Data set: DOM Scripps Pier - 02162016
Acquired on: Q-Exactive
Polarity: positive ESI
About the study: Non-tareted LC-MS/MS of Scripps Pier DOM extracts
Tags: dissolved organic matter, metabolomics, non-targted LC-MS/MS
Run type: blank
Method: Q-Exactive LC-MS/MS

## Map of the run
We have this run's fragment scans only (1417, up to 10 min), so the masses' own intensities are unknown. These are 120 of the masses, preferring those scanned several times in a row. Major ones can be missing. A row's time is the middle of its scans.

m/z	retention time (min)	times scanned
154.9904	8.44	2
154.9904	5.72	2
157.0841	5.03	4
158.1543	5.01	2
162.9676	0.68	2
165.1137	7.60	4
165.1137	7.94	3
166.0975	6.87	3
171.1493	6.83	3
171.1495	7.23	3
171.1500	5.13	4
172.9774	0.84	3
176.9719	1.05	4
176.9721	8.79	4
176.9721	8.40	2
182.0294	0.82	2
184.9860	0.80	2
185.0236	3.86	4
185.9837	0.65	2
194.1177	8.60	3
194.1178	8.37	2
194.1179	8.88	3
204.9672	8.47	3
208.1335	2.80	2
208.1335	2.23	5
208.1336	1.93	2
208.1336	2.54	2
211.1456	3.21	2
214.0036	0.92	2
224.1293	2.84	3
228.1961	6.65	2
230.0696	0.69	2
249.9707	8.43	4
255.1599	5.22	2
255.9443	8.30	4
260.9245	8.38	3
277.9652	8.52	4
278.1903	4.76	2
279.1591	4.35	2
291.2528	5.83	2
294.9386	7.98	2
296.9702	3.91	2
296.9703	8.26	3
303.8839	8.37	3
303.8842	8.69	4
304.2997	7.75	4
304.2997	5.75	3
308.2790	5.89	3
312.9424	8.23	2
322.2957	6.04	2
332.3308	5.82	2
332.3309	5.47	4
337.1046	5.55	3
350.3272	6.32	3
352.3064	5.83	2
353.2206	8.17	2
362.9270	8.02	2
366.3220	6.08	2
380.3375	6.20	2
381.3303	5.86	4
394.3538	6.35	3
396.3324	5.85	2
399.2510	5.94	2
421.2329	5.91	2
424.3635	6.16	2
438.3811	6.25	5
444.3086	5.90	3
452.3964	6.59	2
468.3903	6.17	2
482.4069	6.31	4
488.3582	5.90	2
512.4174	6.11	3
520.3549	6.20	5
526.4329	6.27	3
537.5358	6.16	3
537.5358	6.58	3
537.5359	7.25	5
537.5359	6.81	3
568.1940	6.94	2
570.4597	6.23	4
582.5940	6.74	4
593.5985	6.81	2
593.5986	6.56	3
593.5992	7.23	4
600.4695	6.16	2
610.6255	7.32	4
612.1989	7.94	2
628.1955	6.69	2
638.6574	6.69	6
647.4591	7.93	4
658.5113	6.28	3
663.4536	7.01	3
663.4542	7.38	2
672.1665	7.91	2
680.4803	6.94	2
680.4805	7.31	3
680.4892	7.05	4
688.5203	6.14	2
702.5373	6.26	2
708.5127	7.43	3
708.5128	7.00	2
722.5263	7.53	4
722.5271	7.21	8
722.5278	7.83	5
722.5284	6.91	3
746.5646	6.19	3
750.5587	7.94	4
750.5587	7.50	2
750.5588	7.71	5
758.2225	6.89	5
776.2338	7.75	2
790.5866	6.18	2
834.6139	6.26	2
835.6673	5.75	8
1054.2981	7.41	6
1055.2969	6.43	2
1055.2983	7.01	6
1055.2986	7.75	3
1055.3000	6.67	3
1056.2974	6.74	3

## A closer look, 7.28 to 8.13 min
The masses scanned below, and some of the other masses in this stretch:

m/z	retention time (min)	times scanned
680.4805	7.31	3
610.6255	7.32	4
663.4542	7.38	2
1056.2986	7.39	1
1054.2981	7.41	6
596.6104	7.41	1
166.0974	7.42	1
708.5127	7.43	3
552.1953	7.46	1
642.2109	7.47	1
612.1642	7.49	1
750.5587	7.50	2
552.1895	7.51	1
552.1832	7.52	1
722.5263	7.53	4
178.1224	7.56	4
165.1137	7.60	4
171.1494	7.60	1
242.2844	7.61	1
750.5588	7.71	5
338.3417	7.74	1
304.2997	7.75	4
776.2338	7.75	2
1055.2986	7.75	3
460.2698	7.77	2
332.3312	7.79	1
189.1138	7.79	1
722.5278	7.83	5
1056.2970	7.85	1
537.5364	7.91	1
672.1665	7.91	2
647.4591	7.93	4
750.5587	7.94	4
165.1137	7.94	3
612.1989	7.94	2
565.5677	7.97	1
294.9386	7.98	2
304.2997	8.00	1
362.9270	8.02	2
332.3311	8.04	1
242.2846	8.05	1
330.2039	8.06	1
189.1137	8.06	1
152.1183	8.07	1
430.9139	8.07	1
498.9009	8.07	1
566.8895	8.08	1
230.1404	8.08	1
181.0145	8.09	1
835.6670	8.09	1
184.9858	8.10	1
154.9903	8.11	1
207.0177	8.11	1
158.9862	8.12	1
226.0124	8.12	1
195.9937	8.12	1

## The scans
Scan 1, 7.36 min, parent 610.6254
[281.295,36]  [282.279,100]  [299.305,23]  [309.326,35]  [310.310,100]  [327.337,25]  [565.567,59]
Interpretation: Ion formula C38H80N3O2+; adduct and structure open. This ion alone may not settle the call. Estimated probability 0.94.
Peaks: 565.567: C36H73N2O2+ (C2H7N lost); 327.337: C20H43N2O+; 310.310: C20H40NO+; 309.326: C20H41N2+; 299.305: C18H39N2O+; 282.279: C18H36NO+; 281.295: C18H37N2+

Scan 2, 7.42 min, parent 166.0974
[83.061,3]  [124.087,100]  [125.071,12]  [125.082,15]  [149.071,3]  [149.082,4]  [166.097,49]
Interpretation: C8H12N3O+; most likely C8H11N3O as [M+H]+. No structure assigned. Estimated probability 0.88.
Chance of each structure for C8H11N3O [M+H]+: N-(2,5-dimethylpyrimidin-4-yl)acetamide, CC(=O)Nc1nc(C)ncc1C (in silico) 0.09; CC(=O)Nc1cnc(C)nc1C (in silico) 0.04; CC(=O)Nc1nc(C)cnc1C (in silico) 0.04; other 0.83
Peaks: 166.097: precursor; 125.071: C6H9N2O+ (C2H3N lost); 124.087: C6H10N3+ (C2H2O lost)

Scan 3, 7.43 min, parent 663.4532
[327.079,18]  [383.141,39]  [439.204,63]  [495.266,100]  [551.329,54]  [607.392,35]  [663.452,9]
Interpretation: C42H63O4P, seen as [M+H]+. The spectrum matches Tris(2,4-di-tert-butylphenyl)phosphate, CC(C)(C)c1ccc(OP(=O)(Oc2ccc(C(C)(C)C)cc2C(C)(C)C)Oc2ccc(C(C)(C)C)cc2C(C)(C)C)c(C(C)(C)C)c1 (MSI level 2).
Peaks: 663.452: precursor; 607.392: C38H56O4P+ (C4H8 lost); 551.329: C34H48O4P+ (C8H16 lost); 495.266: C30H40O4P+ (C12H24 lost); 439.204: C26H32O4P+; 383.141: C22H24O4P+

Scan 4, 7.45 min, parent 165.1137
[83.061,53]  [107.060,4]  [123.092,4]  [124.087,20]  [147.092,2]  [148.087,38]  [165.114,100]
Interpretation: Ion formula C8H13N4+; adduct and structure open. Estimated probability 1.00.
Peaks: 165.114: precursor; 148.087: C8H10N3+ (NH3 lost); 124.087: C6H10N3+ (C2H3N lost); 123.092: C7H11N2+ (CH2N2 lost); 107.060: C6H7N2+ (C2H6N2 lost); 83.061: C4H7N2+ (C4H6N2 lost)

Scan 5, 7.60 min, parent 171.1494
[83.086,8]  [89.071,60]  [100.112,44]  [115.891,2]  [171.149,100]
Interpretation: C9H19N2O+; most likely C9H18N2O as [M+H]+. No structure assigned. Estimated probability 0.98.
Chance of each structure for C9H18N2O [M+H]+: 1-Cyclohexyl-3-ethylurea, CCNC(=O)NC1CCCCC1 0.24; 2-amino-N-cyclohexylpropanamide, CC(N)C(=O)NC1CCCCC1 0.07; other 0.69
Peaks: 171.149: precursor; 100.112: C6H14N+ (C3H5NO lost); 89.071: C3H9N2O+ (C6H10 lost); 83.086: C6H11+ (C3H8N2O lost)

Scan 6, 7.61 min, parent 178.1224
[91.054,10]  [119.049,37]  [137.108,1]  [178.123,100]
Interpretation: Ion formula C11H16NO+; adduct and structure open. Estimated probability 0.97.
Peaks: 178.123: precursor; 119.049: C8H7O+ (C3H9N lost); 91.054: C7H7+ (C4H9NO lost)

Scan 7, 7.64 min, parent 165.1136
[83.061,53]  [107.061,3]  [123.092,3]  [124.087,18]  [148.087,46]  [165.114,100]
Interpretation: Ion formula C8H13N4+; adduct and structure open. Estimated probability 1.00.
Peaks: 165.114: precursor; 148.087: C8H10N3+ (NH3 lost); 124.087: C6H10N3+ (C2H3N lost); 123.092: C7H11N2+ (CH2N2 lost); 107.061: C6H7N2+ (C2H6N2 lost); 83.061: C4H7N2+ (C4H6N2 lost)

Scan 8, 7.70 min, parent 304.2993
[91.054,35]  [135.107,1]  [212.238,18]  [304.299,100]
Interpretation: Ion formula C21H38N+; adduct and structure open. Estimated probability 0.92. Class: Benzene and substituted derivatives.
Peaks: 304.299: precursor; 212.238: C14H30N+ (C7H8 lost); 91.054: C7H7+

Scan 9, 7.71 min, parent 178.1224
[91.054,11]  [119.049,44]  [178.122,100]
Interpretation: Ion formula C11H16NO+; adduct and structure open. Estimated probability 0.96.
Peaks: 178.122: precursor; 119.049: C8H7O+ (C3H9N lost); 91.054: C7H7+ (C4H9NO lost)

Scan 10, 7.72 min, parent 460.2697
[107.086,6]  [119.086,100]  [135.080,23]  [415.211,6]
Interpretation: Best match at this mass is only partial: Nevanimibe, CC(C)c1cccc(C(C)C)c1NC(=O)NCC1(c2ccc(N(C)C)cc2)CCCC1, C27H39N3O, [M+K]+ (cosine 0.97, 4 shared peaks). Tentative formulas, best first: C26H38NO6+ 0.35.

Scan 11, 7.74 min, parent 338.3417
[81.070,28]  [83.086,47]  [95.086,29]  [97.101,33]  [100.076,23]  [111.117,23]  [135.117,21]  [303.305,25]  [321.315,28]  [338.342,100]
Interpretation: C22H44NO+; most likely C22H43NO as [M+H]+. No structure assigned. Estimated probability 0.95.
Peaks: 338.342: precursor; 321.315: C22H41O+ (NH3 lost); 303.305: C22H39+ (H2O + NH3 lost); 135.117: C10H15+; 111.117: C8H15+; 100.076: C5H10NO+; 97.101: C7H13+; 95.086: C7H11+; 83.086: C6H11+; 81.070: C6H9+

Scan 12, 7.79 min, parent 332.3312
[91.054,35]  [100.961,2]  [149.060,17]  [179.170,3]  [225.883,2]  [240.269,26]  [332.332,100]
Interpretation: Ion formula C23H42N+; adduct and structure open. Estimated probability 1.00.
Peaks: 332.332: precursor; 240.269: C16H34N+ (C7H8 lost); 91.054: C7H7+

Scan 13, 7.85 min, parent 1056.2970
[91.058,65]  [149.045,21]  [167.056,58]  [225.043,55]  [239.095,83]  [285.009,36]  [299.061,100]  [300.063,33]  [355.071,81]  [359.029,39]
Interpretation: Likely siloxane background ion. Estimated probability 0.95.

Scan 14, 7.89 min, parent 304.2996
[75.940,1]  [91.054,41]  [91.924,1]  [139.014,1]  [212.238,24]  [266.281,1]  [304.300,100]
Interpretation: Ion formula C21H38N+; adduct and structure open. Estimated probability 1.00.
Peaks: 304.300: precursor; 212.238: C14H30N+ (C7H8 lost); 91.054: C7H7+

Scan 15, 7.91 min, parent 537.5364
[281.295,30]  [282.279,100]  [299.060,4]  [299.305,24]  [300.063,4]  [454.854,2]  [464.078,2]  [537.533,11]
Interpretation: [M+H]+ of C34H68N2O2; probably N-[2-(hexadecanoylamino)ethyl]hexadecanamide, CCCCCCCCCCCCCCCC(=O)NCCNC(=O)CCCCCCCCCCCCCCC or a near isomer. Estimated probability 0.73. Class: Fatty Acyls.
Peaks: 537.533: precursor; 299.305: C18H39N2O+; 282.279: C18H36NO+; 281.295: C18H37N2+

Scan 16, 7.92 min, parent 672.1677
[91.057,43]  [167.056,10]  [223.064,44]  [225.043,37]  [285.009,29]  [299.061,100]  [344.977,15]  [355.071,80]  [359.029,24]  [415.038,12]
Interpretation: Likely siloxane background ion. Estimated probability 0.95.

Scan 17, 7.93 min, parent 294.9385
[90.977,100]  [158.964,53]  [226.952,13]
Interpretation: Likely salt cluster ion. Estimated probability 0.80.

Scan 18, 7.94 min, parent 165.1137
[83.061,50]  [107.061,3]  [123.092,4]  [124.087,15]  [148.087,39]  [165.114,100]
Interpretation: Ion formula C8H13N4+; adduct and structure open. Estimated probability 1.00.
Peaks: 165.114: precursor; 148.087: C8H10N3+ (NH3 lost); 124.087: C6H10N3+ (C2H3N lost); 123.092: C7H11N2+ (CH2N2 lost); 107.061: C6H7N2+ (C2H6N2 lost); 83.061: C4H7N2+ (C4H6N2 lost)

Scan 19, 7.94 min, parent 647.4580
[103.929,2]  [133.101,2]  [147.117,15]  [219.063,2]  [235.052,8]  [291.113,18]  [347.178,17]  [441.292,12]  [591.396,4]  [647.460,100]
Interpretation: Tentatively Irgafos 168, CC(C)(C)c1ccc(OP(Oc2ccc(C(C)(C)C)cc2C(C)(C)C)Oc2ccc(C(C)(C)C)cc2C(C)(C)C)c(C(C)(C)C)c1 (C42H63O3P, [M+H]+). Estimated probability 0.61.
Chance of each structure for C42H63O3P [M+H]+: Irgafos 168, CC(C)(C)c1ccc(OP(Oc2ccc(C(C)(C)C)cc2C(C)(C)C)Oc2ccc(C(C)(C)C)cc2C(C)(C)C)c(C(C)(C)C)c1 0.61; tris(3,5-ditert-butylphenyl) phosphite, CC(C)(C)c1cc(OP(Oc2cc(C(C)(C)C)cc(C(C)(C)C)c2)Oc2cc(C(C)(C)C)cc(C(C)(C)C)c2)cc(C(C)(C)C)c1 0.04; other 0.35
Peaks: 647.460: precursor; 591.396: C38H56O3P+ (C4H8 lost); 291.113: C16H20O3P+; 235.052: C12H12O3P+; 147.117: C11H15+; 133.101: C10H13+

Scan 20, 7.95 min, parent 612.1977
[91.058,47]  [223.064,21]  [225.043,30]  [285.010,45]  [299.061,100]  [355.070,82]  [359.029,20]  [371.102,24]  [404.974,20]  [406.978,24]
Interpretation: Likely siloxane background ion. Estimated probability 0.95.

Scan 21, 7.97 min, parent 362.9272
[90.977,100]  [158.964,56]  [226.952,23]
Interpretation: Likely salt cluster ion. Estimated probability 0.80.

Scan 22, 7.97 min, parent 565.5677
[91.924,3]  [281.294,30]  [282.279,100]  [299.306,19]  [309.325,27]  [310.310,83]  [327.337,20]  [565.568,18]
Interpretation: [M+H]+ of C36H72N2O2; probably N-[2-(hexadecanoylamino)ethyl]octadecanamide, CCCCCCCCCCCCCCCCCC(=O)NCCNC(=O)CCCCCCCCCCCCCCC or a near isomer. Estimated probability 0.73. Class: Fatty Acyls.
Peaks: 565.568: precursor; 327.337: C20H43N2O+; 310.310: C20H40NO+; 309.325: C20H41N2+; 299.306: C18H39N2O+; 282.279: C18H36NO+; 281.294: C18H37N2+

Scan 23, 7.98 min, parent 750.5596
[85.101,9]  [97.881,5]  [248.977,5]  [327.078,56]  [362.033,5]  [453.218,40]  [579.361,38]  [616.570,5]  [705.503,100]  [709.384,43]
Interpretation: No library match. Formula: undetermined. Neutral losses: C2H7N to 705.503.

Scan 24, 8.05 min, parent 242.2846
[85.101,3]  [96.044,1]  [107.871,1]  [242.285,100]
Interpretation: Ion formula C16H36N+; adduct and structure open. Estimated probability 1.00.
Peaks: 242.285: precursor; 85.101: C6H13+ (C10H23N lost)

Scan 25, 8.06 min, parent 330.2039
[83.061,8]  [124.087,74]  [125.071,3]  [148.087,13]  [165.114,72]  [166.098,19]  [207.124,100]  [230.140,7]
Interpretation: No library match. Tentative formulas, best first: C15H28N3O5+ 0.44.

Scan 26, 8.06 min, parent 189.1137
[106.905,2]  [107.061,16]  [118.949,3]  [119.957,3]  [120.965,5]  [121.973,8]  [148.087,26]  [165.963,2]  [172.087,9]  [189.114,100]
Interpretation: Ion formula C10H13N4+; adduct and structure open. Estimated probability 1.00.
Peaks: 189.114: precursor; 172.087: C10H10N3+ (NH3 lost); 148.087: C8H10N3+ (C2H3N lost); 107.061: C6H7N2+ (C4H6N2 lost)

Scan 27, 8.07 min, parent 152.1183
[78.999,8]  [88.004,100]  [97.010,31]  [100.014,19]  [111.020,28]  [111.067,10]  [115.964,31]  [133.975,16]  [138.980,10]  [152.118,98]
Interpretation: Best ion formula, uncertain: C8H14N3+. This spectrum alone may not be enough to confirm it. Much of the strong signal is not assigned to this ion.

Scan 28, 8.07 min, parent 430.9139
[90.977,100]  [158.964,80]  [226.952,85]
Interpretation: Likely salt cluster ion. Estimated probability 0.80.

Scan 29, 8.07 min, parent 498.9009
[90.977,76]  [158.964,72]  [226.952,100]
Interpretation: Likely salt cluster ion. Estimated probability 0.96.

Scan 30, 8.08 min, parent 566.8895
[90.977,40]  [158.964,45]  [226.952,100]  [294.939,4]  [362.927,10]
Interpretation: Likely salt cluster ion. Estimated probability 0.80.

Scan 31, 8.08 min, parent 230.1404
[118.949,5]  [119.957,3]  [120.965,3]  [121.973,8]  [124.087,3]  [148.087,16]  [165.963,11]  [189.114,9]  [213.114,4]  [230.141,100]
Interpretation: Best ion formula, uncertain: C12H16N5+.

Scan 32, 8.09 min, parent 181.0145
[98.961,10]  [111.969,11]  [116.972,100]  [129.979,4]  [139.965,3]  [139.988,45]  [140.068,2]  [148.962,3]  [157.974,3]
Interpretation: Likely inorganic or metal-containing ion. Estimated probability 0.80.

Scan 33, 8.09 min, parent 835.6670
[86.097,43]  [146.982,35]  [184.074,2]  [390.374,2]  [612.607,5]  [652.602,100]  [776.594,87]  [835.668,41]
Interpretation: [M+Na]+ of SM 42:2;O2, C47H93N2O6P. Estimated probability 0.96.
Peaks: 835.668: precursor; 776.594: C44H84NNaO6P+ (C3H9N lost); 146.982: C2H5NaO4P+; 86.097: C5H12N+

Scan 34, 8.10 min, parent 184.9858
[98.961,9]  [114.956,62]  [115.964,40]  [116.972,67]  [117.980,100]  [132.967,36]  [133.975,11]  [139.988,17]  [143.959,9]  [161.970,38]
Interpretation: Likely inorganic or metal-containing ion. Estimated probability 0.80.

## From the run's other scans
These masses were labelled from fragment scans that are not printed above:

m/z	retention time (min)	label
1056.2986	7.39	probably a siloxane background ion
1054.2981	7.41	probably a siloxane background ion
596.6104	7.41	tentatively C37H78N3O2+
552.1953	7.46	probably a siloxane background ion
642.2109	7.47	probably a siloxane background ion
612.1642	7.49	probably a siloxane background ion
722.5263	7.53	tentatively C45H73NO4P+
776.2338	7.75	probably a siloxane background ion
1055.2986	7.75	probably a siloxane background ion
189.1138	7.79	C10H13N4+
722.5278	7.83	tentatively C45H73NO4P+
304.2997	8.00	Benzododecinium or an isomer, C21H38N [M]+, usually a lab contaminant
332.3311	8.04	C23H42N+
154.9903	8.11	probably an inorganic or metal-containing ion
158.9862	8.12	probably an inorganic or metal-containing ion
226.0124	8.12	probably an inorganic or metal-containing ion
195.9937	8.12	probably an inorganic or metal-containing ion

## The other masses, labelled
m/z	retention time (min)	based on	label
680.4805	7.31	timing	probably [M+NH4]+ of the molecule that gives 663.4542 (putatively Tris(2,4-di-tert-butylphenyl)phosphate), usually a lab contaminant
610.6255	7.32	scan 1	probably C38H80N3O2+
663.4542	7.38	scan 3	putatively Tris(2,4-di-tert-butylphenyl)phosphate, C42H63O4P [M+H]+, usually a lab contaminant
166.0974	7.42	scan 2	probably C8H11N3O [M+H]+
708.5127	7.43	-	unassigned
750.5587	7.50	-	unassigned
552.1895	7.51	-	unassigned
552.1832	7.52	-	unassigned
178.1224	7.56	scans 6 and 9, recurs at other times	C11H16NO+ (perhaps background, or a peak's tail)
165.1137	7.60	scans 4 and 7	C8H13N4+
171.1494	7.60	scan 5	probably C9H18N2O [M+H]+
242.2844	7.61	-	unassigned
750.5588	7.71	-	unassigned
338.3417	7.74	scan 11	probably C22H43NO [M+H]+
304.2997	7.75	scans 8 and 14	C21H38N+
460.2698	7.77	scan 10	unassigned
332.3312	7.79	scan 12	C23H42N+
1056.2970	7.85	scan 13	probably a siloxane background ion
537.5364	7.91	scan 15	likely N-[2-(hexadecanoylamino)ethyl]hexadecanamide or an isomer, C34H68N2O2 [M+H]+, usually a lab contaminant
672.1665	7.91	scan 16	probably a siloxane background ion
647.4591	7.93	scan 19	tentatively Irgafos 168, C42H63O3P [M+H]+, usually a lab contaminant
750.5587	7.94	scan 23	unassigned
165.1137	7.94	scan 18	C8H13N4+
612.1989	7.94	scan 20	probably a siloxane background ion
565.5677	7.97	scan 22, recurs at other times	likely N-[2-(hexadecanoylamino)ethyl]octadecanamide or an isomer, C36H72N2O2 [M+H]+, usually a lab contaminant (perhaps background, or a peak's tail)
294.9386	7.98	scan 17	probably a salt cluster ion
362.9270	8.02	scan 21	probably a salt cluster ion
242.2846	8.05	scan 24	C16H36N+
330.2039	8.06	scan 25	unassigned
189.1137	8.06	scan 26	C10H13N4+
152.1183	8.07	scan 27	tentatively C8H14N3+ (the spectrum may be mixed)
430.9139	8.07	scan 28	probably a salt cluster ion
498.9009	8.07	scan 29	probably a salt cluster ion
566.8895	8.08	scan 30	probably a salt cluster ion
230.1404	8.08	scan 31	tentatively C12H16N5+
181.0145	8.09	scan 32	probably an inorganic or metal-containing ion
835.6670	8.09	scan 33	SM 42:2;O2, C47H93N2O6P [M+Na]+
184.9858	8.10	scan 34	probably an inorganic or metal-containing ion
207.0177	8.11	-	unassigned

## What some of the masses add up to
- At 7.38 min, 2 masses probably come from one molecule, putatively Tris(2,4-di-tert-butylphenyl)phosphate (C42H63O4P), usually a lab contaminant: 663.4542 [M+H]+ and 680.4805 [M+NH4]+.